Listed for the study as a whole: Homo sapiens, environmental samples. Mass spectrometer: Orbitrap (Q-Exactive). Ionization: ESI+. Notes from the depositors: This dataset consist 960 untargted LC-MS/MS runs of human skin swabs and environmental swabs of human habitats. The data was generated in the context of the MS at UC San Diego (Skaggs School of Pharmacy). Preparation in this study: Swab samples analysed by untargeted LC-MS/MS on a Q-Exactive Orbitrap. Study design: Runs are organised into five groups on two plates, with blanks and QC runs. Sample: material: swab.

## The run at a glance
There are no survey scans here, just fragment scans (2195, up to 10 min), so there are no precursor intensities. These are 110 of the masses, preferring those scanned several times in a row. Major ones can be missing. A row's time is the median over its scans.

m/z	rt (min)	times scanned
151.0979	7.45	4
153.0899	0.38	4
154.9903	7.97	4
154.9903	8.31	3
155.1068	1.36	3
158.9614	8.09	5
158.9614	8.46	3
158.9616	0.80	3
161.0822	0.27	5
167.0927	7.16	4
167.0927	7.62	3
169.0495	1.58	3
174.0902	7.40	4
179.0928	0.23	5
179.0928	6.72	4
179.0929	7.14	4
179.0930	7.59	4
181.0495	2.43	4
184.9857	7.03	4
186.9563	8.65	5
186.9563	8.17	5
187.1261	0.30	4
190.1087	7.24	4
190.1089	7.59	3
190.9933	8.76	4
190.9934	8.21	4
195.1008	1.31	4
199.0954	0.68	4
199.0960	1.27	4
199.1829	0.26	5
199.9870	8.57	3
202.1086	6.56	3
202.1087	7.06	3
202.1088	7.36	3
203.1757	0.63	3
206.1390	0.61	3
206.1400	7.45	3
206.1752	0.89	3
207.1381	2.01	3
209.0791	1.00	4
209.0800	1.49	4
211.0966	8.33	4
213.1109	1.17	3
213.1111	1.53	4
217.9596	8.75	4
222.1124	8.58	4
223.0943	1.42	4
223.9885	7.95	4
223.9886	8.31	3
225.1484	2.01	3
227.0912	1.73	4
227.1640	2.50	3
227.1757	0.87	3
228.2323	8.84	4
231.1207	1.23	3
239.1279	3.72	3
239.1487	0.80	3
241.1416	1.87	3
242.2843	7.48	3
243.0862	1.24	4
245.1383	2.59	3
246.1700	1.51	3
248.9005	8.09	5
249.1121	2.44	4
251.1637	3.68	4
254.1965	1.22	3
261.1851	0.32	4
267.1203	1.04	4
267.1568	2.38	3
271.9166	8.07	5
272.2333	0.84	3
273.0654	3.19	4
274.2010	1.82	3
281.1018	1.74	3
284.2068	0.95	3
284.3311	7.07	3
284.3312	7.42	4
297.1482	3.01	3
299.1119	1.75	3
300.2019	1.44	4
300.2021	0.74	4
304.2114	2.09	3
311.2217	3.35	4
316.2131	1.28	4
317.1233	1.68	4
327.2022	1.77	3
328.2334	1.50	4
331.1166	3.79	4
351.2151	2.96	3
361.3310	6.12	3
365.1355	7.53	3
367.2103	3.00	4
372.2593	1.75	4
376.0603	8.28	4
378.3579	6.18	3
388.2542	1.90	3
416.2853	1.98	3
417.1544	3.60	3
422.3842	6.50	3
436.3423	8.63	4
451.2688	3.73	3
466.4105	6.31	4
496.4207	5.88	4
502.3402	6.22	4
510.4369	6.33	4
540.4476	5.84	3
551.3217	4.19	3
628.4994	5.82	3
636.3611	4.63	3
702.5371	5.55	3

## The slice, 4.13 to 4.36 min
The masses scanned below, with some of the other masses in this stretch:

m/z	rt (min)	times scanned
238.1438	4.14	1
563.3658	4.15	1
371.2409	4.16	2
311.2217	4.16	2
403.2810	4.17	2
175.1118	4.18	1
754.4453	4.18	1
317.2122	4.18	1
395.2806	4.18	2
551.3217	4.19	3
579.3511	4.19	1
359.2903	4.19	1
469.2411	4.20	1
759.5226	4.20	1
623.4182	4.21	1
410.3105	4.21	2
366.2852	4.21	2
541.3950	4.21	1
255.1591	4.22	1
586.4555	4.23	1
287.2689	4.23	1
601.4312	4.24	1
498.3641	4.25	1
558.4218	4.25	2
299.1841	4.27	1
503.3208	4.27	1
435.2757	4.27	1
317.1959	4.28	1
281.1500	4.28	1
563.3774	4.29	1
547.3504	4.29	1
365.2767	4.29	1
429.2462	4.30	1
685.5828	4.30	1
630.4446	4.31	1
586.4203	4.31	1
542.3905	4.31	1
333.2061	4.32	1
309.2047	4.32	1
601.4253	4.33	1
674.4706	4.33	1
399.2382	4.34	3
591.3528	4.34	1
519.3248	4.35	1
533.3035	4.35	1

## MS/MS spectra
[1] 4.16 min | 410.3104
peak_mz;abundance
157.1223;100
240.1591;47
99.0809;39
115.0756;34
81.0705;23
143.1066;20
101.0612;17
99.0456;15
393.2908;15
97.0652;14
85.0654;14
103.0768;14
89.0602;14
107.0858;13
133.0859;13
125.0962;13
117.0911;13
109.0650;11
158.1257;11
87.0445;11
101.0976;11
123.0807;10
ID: By mass alone: 143.1066 C8H15O2+, 125.0962 C8H13O+, 123.0807 C8H11O+, 117.0911 C6H13O2+, 115.0756 C6H11O2+, 109.0650 C7H9O+, 107.0858 C8H11+, 99.0809 C6H11O+, 97.0652 C6H9O+, 89.0602 C4H9O2+, 87.0445 C4H7O2+, 85.0654 C5H9O+, 81.0705 C6H9+. Candidate ion formulas, none certain: C20H44NO7+, score 0.29. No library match.

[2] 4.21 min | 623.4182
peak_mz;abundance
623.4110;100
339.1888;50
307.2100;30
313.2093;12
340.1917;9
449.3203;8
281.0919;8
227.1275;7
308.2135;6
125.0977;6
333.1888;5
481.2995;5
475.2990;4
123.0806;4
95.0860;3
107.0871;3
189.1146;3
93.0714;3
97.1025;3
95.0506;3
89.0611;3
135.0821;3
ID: By mass alone: 123.0806 C8H11O+, 95.0860 C7H11+. No confident formula. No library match.

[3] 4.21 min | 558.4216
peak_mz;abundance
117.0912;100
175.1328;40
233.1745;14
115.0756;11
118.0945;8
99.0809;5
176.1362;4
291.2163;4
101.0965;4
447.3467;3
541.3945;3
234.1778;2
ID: Tentatively PPG (9), CC(O)COC(C)COC(C)COC(C)COC(C)COC(C)COC(C)COC(C)COC(C)CO (C27H56O10, [M+NH4]+). (p = 0.67). Class: Organooxygen compounds.
Peaks:
m/z 291.2163 C15H31O5+
m/z 233.1745 C12H25O4+
m/z 175.1328 C9H19O3+
m/z 117.0912 C6H13O2+
m/z 115.0756 C6H11O2+
m/z 99.0809 C6H11O+
Possible structures for C27H56O10 [M+NH4]+ (probability):
PPG (9), CC(O)COC(C)COC(C)COC(C)COC(C)COC(C)COC(C)COC(C)COC(C)CO, p=0.67
not listed, p=0.33

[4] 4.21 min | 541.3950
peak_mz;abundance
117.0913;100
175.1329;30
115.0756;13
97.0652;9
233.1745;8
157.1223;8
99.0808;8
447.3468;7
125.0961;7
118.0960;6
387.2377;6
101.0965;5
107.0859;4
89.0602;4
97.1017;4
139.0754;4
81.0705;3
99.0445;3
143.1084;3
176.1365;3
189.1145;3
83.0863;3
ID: Appears at about the same time as scan 3, and the two masses fit one molecule, C27H56O10, as [M+NH4]+ there and [M+H]+ here. Tentatively PPG (9), CC(O)COC(C)COC(C)COC(C)COC(C)COC(C)COC(C)COC(C)COC(C)CO (C27H56O10, [M+H]+). (p = 0.64). Class: Organooxygen compounds.
Peaks:
m/z 233.1745 C12H25O4+
m/z 175.1329 C9H19O3+
m/z 157.1223 C9H17O2+
m/z 125.0961 C8H13O+
m/z 117.0913 C6H13O2+
m/z 115.0756 C6H11O2+
m/z 107.0859 C8H11+
m/z 101.0965 C6H13O+
m/z 99.0808 C6H11O+
m/z 97.0652 C6H9O+
Possible structures for C27H56O10 [M+H]+ (probability):
PPG (9), CC(O)COC(C)COC(C)COC(C)COC(C)COC(C)COC(C)COC(C)COC(C)CO, p=0.64
not listed, p=0.36

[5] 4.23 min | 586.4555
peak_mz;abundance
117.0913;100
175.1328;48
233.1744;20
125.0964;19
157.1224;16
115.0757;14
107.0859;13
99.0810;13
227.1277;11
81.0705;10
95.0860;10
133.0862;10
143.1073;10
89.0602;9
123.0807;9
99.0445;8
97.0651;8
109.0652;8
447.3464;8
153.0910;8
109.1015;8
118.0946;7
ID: Likely formula C29H60O10 ([M+NH4]+, ion C29H64NO10+). (p = 0.78). Class: Organooxygen compounds. A better scan would help confirm this.
Peaks:
m/z 233.1744 C12H25O4+
m/z 227.1277 C12H19O4+
m/z 175.1328 C9H19O3+
m/z 157.1224 C9H17O2+
m/z 153.0910 C9H13O2+
m/z 143.1073 C8H15O2+
m/z 133.0862 C6H13O3+
m/z 125.0964 C8H13O+
m/z 123.0807 C8H11O+
m/z 117.0913 C6H13O2+
m/z 115.0757 C6H11O2+
m/z 109.1015 C8H13+
m/z 109.0652 C7H9O+
m/z 107.0859 C8H11+
m/z 99.0810 C6H11O+
m/z 99.0445 C5H7O2+
m/z 97.0651 C6H9O+
m/z 95.0860 C7H11+
m/z 89.0602 C4H9O2+
m/z 81.0705 C6H9+
Possible structures for C29H60O10 [M+NH4]+ (probability):
CCOCC(C)OCC(C)OCC(C)OCC(C)OCC(C)OCC(C)OCC(C)OCC(C)OCC(C)O, p=0.28
CCOC(C)COC(C)COC(C)COC(C)COC(C)COC(C)COC(C)COC(C)COC(C)CO, p=0.22
not listed, p=0.50

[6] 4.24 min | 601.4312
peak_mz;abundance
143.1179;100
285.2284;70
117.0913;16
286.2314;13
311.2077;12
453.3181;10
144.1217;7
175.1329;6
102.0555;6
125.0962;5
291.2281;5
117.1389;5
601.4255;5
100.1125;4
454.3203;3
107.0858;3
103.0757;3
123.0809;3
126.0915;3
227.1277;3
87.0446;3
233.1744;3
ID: By mass alone: 143.1179 C7H15N2O+, 125.0962 C8H13O+, 117.1389 C6H17N2+, 117.0913 C6H13O2+, 102.0555 C4H8NO2+. No confident formula. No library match.

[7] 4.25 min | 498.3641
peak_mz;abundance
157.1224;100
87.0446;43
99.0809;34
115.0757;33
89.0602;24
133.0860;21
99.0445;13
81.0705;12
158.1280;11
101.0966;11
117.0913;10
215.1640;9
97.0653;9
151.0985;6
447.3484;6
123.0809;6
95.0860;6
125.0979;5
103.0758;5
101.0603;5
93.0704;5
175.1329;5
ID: Ion formula probably C24H52NO9+. A better scan would help confirm this. (p = 0.69).
Peaks:
m/z 215.1640 C12H23O3+
m/z 175.1329 C9H19O3+
m/z 157.1224 C9H17O2+
m/z 133.0860 C6H13O3+
m/z 123.0809 C8H11O+
m/z 117.0913 C6H13O2+
m/z 115.0757 C6H11O2+
m/z 103.0758 C5H11O2+
m/z 101.0966 C6H13O+
m/z 101.0603 C5H9O2+
m/z 99.0809 C6H11O+
m/z 99.0445 C5H7O2+
m/z 97.0653 C6H9O+
m/z 95.0860 C7H11+
m/z 93.0704 C7H9+
m/z 89.0602 C4H9O2+
m/z 87.0446 C4H7O2+
m/z 81.0705 C6H9+

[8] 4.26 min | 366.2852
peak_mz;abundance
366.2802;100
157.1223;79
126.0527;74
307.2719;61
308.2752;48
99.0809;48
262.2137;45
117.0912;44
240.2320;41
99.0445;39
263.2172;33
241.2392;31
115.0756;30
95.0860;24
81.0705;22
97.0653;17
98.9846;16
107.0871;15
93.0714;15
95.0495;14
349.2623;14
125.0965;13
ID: By mass alone: 157.1223 C9H17O2+, 125.0965 C8H13O+, 117.0912 C6H13O2+, 115.0756 C6H11O2+, 99.0809 C6H11O+, 99.0445 C5H7O2+, 97.0653 C6H9O+, 95.0860 C7H11+, 95.0495 C6H7O+, 81.0705 C6H9+. No confident formula. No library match.

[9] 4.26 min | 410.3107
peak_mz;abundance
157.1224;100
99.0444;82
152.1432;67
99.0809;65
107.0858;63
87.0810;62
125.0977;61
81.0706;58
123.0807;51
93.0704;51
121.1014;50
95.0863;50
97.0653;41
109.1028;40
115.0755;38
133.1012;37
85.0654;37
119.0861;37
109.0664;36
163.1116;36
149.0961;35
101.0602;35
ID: Candidate ion formulas, none certain: C20H44NO7+, score 0.59. The first would be C20H40O7 as [M+NH4]+. If C20H44NO7+: fragments: 163.1116 C11H15O+, 157.1224 C9H17O2+, 152.1432 C10H18N+, 149.0961 C10H13O+, 133.1012 C10H13+, 123.0807 C8H11O+, 121.1014 C9H13+, 119.0861 C9H11+, 115.0755 C6H11O2+, 107.0858 C8H11+, 101.0602 C5H9O2+, 99.0809 C6H11O+, 99.0444 C5H7O2+, 97.0653 C6H9O+, 95.0863 C7H11+, 93.0704 C7H9+, 87.0810 C5H11O+, 85.0654 C5H9O+, 81.0706 C6H9+. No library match.

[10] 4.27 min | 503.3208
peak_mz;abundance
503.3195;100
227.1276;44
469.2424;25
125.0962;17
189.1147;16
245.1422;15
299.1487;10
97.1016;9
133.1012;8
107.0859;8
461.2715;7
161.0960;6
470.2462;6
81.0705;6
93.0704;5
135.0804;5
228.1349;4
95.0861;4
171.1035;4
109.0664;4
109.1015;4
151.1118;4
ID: By mass alone: 151.1118 C10H15O+, 135.0804 C9H11O+, 133.1012 C10H13+, 125.0962 C8H13O+, 109.1015 C8H13+, 107.0859 C8H11+, 97.1016 C7H13+, 95.0861 C7H11+, 93.0704 C7H9+, 81.0705 C6H9+. No confident formula. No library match.

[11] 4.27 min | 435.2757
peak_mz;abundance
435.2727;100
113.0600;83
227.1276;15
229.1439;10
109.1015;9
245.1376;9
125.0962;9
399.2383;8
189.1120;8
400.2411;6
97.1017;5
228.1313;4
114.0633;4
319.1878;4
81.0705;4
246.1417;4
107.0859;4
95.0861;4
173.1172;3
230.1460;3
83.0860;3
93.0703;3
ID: Ion formula probably C25H39O6+. The call may need more than this one scan. (p = 0.61).
Peaks:
m/z 435.2727 C25H39O6+ (precursor)
m/z 245.1376 C12H21O5+
m/z 229.1439 C12H21O4+
m/z 227.1276 C12H19O4+
m/z 189.1120 C9H17O4+
m/z 125.0962 C8H13O+
m/z 113.0600 C6H9O2+
m/z 109.1015 C8H13+
m/z 107.0859 C8H11+
m/z 97.1017 C7H13+
m/z 95.0861 C7H11+
m/z 81.0705 C6H9+

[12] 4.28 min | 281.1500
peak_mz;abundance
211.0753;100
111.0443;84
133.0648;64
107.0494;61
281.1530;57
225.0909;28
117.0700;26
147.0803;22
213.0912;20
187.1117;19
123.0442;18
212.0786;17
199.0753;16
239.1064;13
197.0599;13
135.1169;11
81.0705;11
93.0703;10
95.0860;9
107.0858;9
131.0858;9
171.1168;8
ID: By mass alone: 171.1168 C13H15+, 135.1169 C10H15+, 131.0858 C10H11+, 123.0442 C7H7O2+, 117.0700 C9H9+, 111.0443 C6H7O2+, 107.0858 C8H11+, 107.0494 C7H7O+, 95.0860 C7H11+, 93.0703 C7H9+, 81.0705 C6H9+. Candidate ion formulas, none certain: C14H21N2O4+, score 0.17. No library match.

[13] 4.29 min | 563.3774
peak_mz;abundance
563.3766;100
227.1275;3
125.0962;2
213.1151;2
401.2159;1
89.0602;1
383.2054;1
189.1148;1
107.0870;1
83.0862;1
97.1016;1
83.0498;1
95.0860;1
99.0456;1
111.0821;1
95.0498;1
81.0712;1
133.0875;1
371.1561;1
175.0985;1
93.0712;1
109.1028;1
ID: Comes out with scan 3, and together they fit one molecule, C27H56O10, as [M+NH4]+ there and [M+Na]+ here. That would make the ion C27H56NaO10+.

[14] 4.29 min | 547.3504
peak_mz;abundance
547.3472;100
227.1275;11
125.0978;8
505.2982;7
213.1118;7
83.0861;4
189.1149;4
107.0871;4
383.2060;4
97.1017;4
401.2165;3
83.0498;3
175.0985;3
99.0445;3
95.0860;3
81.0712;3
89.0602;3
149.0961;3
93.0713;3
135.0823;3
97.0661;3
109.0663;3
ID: By mass alone: 149.0961 C10H13O+, 99.0445 C5H7O2+, 97.1017 C7H13+, 95.0860 C7H11+, 89.0602 C4H9O2+, 83.0861 C6H11+, 83.0498 C5H7O+. No confident formula. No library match.

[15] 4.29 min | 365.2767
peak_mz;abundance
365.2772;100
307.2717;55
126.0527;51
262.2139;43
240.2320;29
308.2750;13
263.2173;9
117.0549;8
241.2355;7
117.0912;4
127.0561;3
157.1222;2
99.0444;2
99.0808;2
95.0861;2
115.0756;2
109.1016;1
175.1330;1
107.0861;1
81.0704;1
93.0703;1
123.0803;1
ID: [M+Na]+ of C19H38N2O3; probably Lauramidopropyl betaine, CCCCCCCCCCCC(=O)NCCC[N+](C)(C)CC(=O)[O-] or a near isomer. (p = 0.84).
Peaks:
m/z 365.2772 C19H38N2NaO3+ (precursor)
m/z 307.2717 C17H36N2NaO+
m/z 262.2139 C15H29NNaO+
m/z 240.2320 C15H30NO+
m/z 126.0527 C4H9NNaO2+
m/z 117.0912 C6H13O2+
m/z 117.0549 C5H9O3+

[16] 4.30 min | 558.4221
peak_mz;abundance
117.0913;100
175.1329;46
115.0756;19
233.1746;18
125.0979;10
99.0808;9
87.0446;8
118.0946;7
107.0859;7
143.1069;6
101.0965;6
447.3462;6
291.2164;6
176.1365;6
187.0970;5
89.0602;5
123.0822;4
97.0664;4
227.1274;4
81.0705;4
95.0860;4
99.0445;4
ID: Likely PPG (9), CC(O)COC(C)COC(C)COC(C)COC(C)COC(C)COC(C)COC(C)COC(C)CO (C27H56O10, [M+NH4]+). (p = 0.81).
Peaks:
m/z 291.2164 C15H31O5+
m/z 233.1746 C12H25O4+
m/z 227.1274 C12H19O4+
m/z 187.0970 C9H15O4+
m/z 175.1329 C9H19O3+
m/z 143.1069 C8H15O2+
m/z 117.0913 C6H13O2+
m/z 115.0756 C6H11O2+
m/z 107.0859 C8H11+
m/z 101.0965 C6H13O+
m/z 99.0808 C6H11O+
m/z 99.0445 C5H7O2+
m/z 95.0860 C7H11+
m/z 89.0602 C4H9O2+ from *COC(C)CO
m/z 87.0446 C4H7O2+
m/z 81.0705 C6H9+
Possible structures for C27H56O10 [M+NH4]+ (probability):
PPG (9), CC(O)COC(C)COC(C)COC(C)COC(C)COC(C)COC(C)COC(C)COC(C)CO, p=0.81
not listed, p=0.19

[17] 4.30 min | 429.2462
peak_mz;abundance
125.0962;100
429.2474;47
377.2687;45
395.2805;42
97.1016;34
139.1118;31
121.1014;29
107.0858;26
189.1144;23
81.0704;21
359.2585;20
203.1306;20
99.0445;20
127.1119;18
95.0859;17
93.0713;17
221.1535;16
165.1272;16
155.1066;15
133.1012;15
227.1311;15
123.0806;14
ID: Ion formula probably C22H37O8+. A better scan would help confirm this. (p = 0.87).
Peaks:
m/z 429.2474 C22H37O8+ (precursor)
m/z 221.1535 C14H21O2+
m/z 165.1272 C11H17O+
m/z 155.1066 C9H15O2+
m/z 139.1118 C9H15O+
m/z 133.1012 C10H13+
m/z 127.1119 C8H15O+
m/z 125.0962 C8H13O+
m/z 123.0806 C8H11O+
m/z 121.1014 C9H13+
m/z 107.0858 C8H11+
m/z 99.0445 C5H7O2+
m/z 97.1016 C7H13+
m/z 95.0859 C7H11+
m/z 81.0704 C6H9+

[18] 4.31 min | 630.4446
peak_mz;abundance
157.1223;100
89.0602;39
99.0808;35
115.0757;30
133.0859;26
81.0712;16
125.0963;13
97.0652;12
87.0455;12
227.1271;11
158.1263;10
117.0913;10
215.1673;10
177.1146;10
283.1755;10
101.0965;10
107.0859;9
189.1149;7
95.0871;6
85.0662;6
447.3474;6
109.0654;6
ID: Ion formula probably C36H60N3O6+. The call may need more than this one scan. (p = 0.55).
Peaks:
m/z 447.3474 C28H47O4+
m/z 227.1271 C12H19O4+
m/z 215.1673 C15H21N+•
m/z 157.1223 C9H17O2+
m/z 125.0963 C8H13O+
m/z 117.0913 C6H13O2+
m/z 115.0757 C6H11O2+
m/z 109.0654 C7H9O+
m/z 107.0859 C8H11+
m/z 101.0965 C6H13O+
m/z 99.0808 C6H11O+
m/z 97.0652 C6H9O+

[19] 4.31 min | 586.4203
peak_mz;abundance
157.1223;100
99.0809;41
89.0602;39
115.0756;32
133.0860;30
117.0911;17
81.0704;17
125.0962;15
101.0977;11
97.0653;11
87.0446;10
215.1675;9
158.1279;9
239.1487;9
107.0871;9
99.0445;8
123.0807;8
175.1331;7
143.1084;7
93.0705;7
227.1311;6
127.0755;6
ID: By mass alone: 133.0860 C6H13O3+, 127.0755 C7H11O2+, 125.0962 C8H13O+, 123.0807 C8H11O+, 117.0911 C6H13O2+, 115.0756 C6H11O2+, 99.0809 C6H11O+, 99.0445 C5H7O2+, 97.0653 C6H9O+, 93.0705 C7H9+, 89.0602 C4H9O2+, 87.0446 C4H7O2+, 81.0704 C6H9+. No confident formula. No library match.

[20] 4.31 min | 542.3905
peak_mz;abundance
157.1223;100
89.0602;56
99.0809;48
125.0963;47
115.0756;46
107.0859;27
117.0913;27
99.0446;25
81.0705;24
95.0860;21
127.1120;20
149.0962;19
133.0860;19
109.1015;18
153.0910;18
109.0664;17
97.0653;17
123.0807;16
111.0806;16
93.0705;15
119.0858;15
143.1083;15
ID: Ion formula probably C26H56NO10+. The call may need more than this one scan. (p = 0.61).
Peaks:
m/z 157.1223 C9H17O2+
m/z 153.0910 C9H13O2+
m/z 149.0962 C10H13O+
m/z 133.0860 C6H13O3+
m/z 127.1120 C8H15O+
m/z 125.0963 C8H13O+
m/z 123.0807 C8H11O+
m/z 119.0858 C9H11+
m/z 117.0913 C6H13O2+
m/z 115.0756 C6H11O2+
m/z 111.0806 C7H11O+
m/z 109.1015 C8H13+
m/z 107.0859 C8H11+
m/z 99.0809 C6H11O+
m/z 99.0446 C5H7O2+
m/z 97.0653 C6H9O+
m/z 95.0860 C7H11+
m/z 93.0705 C7H9+
m/z 89.0602 C4H9O2+
m/z 81.0705 C6H9+

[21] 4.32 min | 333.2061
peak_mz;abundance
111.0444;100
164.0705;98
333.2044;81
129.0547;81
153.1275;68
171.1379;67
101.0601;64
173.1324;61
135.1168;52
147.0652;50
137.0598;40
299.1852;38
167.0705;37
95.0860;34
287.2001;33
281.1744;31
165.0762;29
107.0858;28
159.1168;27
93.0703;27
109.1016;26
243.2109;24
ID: Likely formula C20H28O4 ([M+H]+, ion C20H29O4+). A better scan would help confirm this. (p = 0.80).
Peaks:
m/z 333.2044 C20H29O4+ (precursor)
m/z 287.2001 C19H27O2+
m/z 281.1744 C16H25O4+
m/z 243.2109 C18H27+
m/z 173.1324 C13H17+
m/z 171.1379 C10H19O2+
m/z 167.0705 C9H11O3+
m/z 159.1168 C12H15+
m/z 153.1275 C10H17O+
m/z 147.0652 C6H11O4+
m/z 137.0598 C8H9O2+
m/z 135.1168 C10H15+
m/z 129.0547 C6H9O3+
m/z 111.0444 C6H7O2+
m/z 109.1016 C8H13+
m/z 107.0858 C8H11+
m/z 101.0601 C5H9O2+
m/z 95.0860 C7H11+
m/z 93.0703 C7H9+
Possible structures for C20H28O4 [M+H]+ (probability):
Gibberellin A12, C=C1CC23CC1CCC2C1(C)CCCC(C)(C(=O)O)C1C3C(=O)O, p=0.18
not listed, p=0.82

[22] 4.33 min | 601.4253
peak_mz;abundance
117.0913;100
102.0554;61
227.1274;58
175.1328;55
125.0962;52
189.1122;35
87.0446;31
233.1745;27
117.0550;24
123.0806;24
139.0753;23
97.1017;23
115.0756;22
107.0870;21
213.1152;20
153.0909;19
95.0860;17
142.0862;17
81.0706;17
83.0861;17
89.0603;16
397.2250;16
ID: Ion formula probably C40H57O4+. The call may need more than this one scan. (p = 0.62).
Peaks:
m/z 233.1745 C12H25O4+
m/z 227.1274 C12H19O4+
m/z 189.1122 C9H17O4+
m/z 175.1328 C9H19O3+
m/z 153.0909 C9H13O2+
m/z 139.0753 C8H11O2+
m/z 125.0962 C8H13O+
m/z 123.0806 C8H11O+
m/z 117.0913 C6H13O2+
m/z 117.0550 C5H9O3+
m/z 115.0756 C6H11O2+
m/z 97.1017 C7H13+
m/z 95.0860 C7H11+
m/z 87.0446 C4H7O2+
m/z 83.0861 C6H11+
m/z 81.0706 C6H9+

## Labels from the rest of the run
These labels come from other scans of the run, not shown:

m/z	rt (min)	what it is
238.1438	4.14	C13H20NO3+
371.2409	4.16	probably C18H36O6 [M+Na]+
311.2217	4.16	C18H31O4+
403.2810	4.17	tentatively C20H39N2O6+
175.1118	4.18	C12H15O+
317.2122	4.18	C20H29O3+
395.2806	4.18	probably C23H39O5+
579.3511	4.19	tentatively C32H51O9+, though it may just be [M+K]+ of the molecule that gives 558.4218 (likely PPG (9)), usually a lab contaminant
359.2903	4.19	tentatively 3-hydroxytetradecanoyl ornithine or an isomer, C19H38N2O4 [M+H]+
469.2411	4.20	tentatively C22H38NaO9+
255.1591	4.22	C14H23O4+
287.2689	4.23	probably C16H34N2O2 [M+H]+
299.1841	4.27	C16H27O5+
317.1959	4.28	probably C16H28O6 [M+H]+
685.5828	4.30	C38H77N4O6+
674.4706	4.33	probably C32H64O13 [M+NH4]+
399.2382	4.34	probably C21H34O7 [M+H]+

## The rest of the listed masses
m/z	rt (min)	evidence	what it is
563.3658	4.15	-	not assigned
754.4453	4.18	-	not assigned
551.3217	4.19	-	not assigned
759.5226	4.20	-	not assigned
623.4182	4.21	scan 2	not assigned
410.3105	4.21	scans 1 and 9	not assigned
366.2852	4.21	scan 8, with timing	probably [M+NH4]+ of the molecule that gives 371.2409 (C18H36O6)
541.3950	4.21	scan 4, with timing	probably [M+H]+ of the molecule that gives 558.4218 (likely PPG (9)), usually a lab contaminant
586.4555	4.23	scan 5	probably C29H60O10 [M+NH4]+
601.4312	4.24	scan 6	not assigned
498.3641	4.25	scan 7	tentatively C24H52NO9+
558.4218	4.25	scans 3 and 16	likely PPG (9), C27H56O10 [M+NH4]+, usually a lab contaminant
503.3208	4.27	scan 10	not assigned
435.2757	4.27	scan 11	tentatively C25H39O6+
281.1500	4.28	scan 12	not assigned
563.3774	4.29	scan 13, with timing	probably [M+Na]+ of the molecule that gives 558.4218 (likely PPG (9)), usually a lab contaminant
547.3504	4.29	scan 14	not assigned
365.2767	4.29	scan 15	likely Lauramidopropyl betaine or an isomer, C19H38N2O3 [M+Na]+, usually a lab contaminant
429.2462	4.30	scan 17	tentatively C22H37O8+
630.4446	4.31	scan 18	tentatively C36H60N3O6+
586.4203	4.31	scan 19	not assigned
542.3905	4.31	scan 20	tentatively C26H56NO10+
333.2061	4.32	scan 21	probably C20H28O4 [M+H]+
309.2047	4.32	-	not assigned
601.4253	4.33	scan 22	tentatively C40H57O4+
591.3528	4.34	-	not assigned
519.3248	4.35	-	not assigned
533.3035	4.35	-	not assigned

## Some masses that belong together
- At 4.16 min, 2 masses probably come from one molecule, C18H36O6: 371.2409 [M+Na]+ and 366.2852 [M+NH4]+.
- At 4.25 min, 3 masses probably come from one molecule, likely PPG (9) (C27H56O10), usually a lab contaminant: 558.4218 [M+NH4]+, 541.3950 [M+H]+ and 563.3774 [M+Na]+.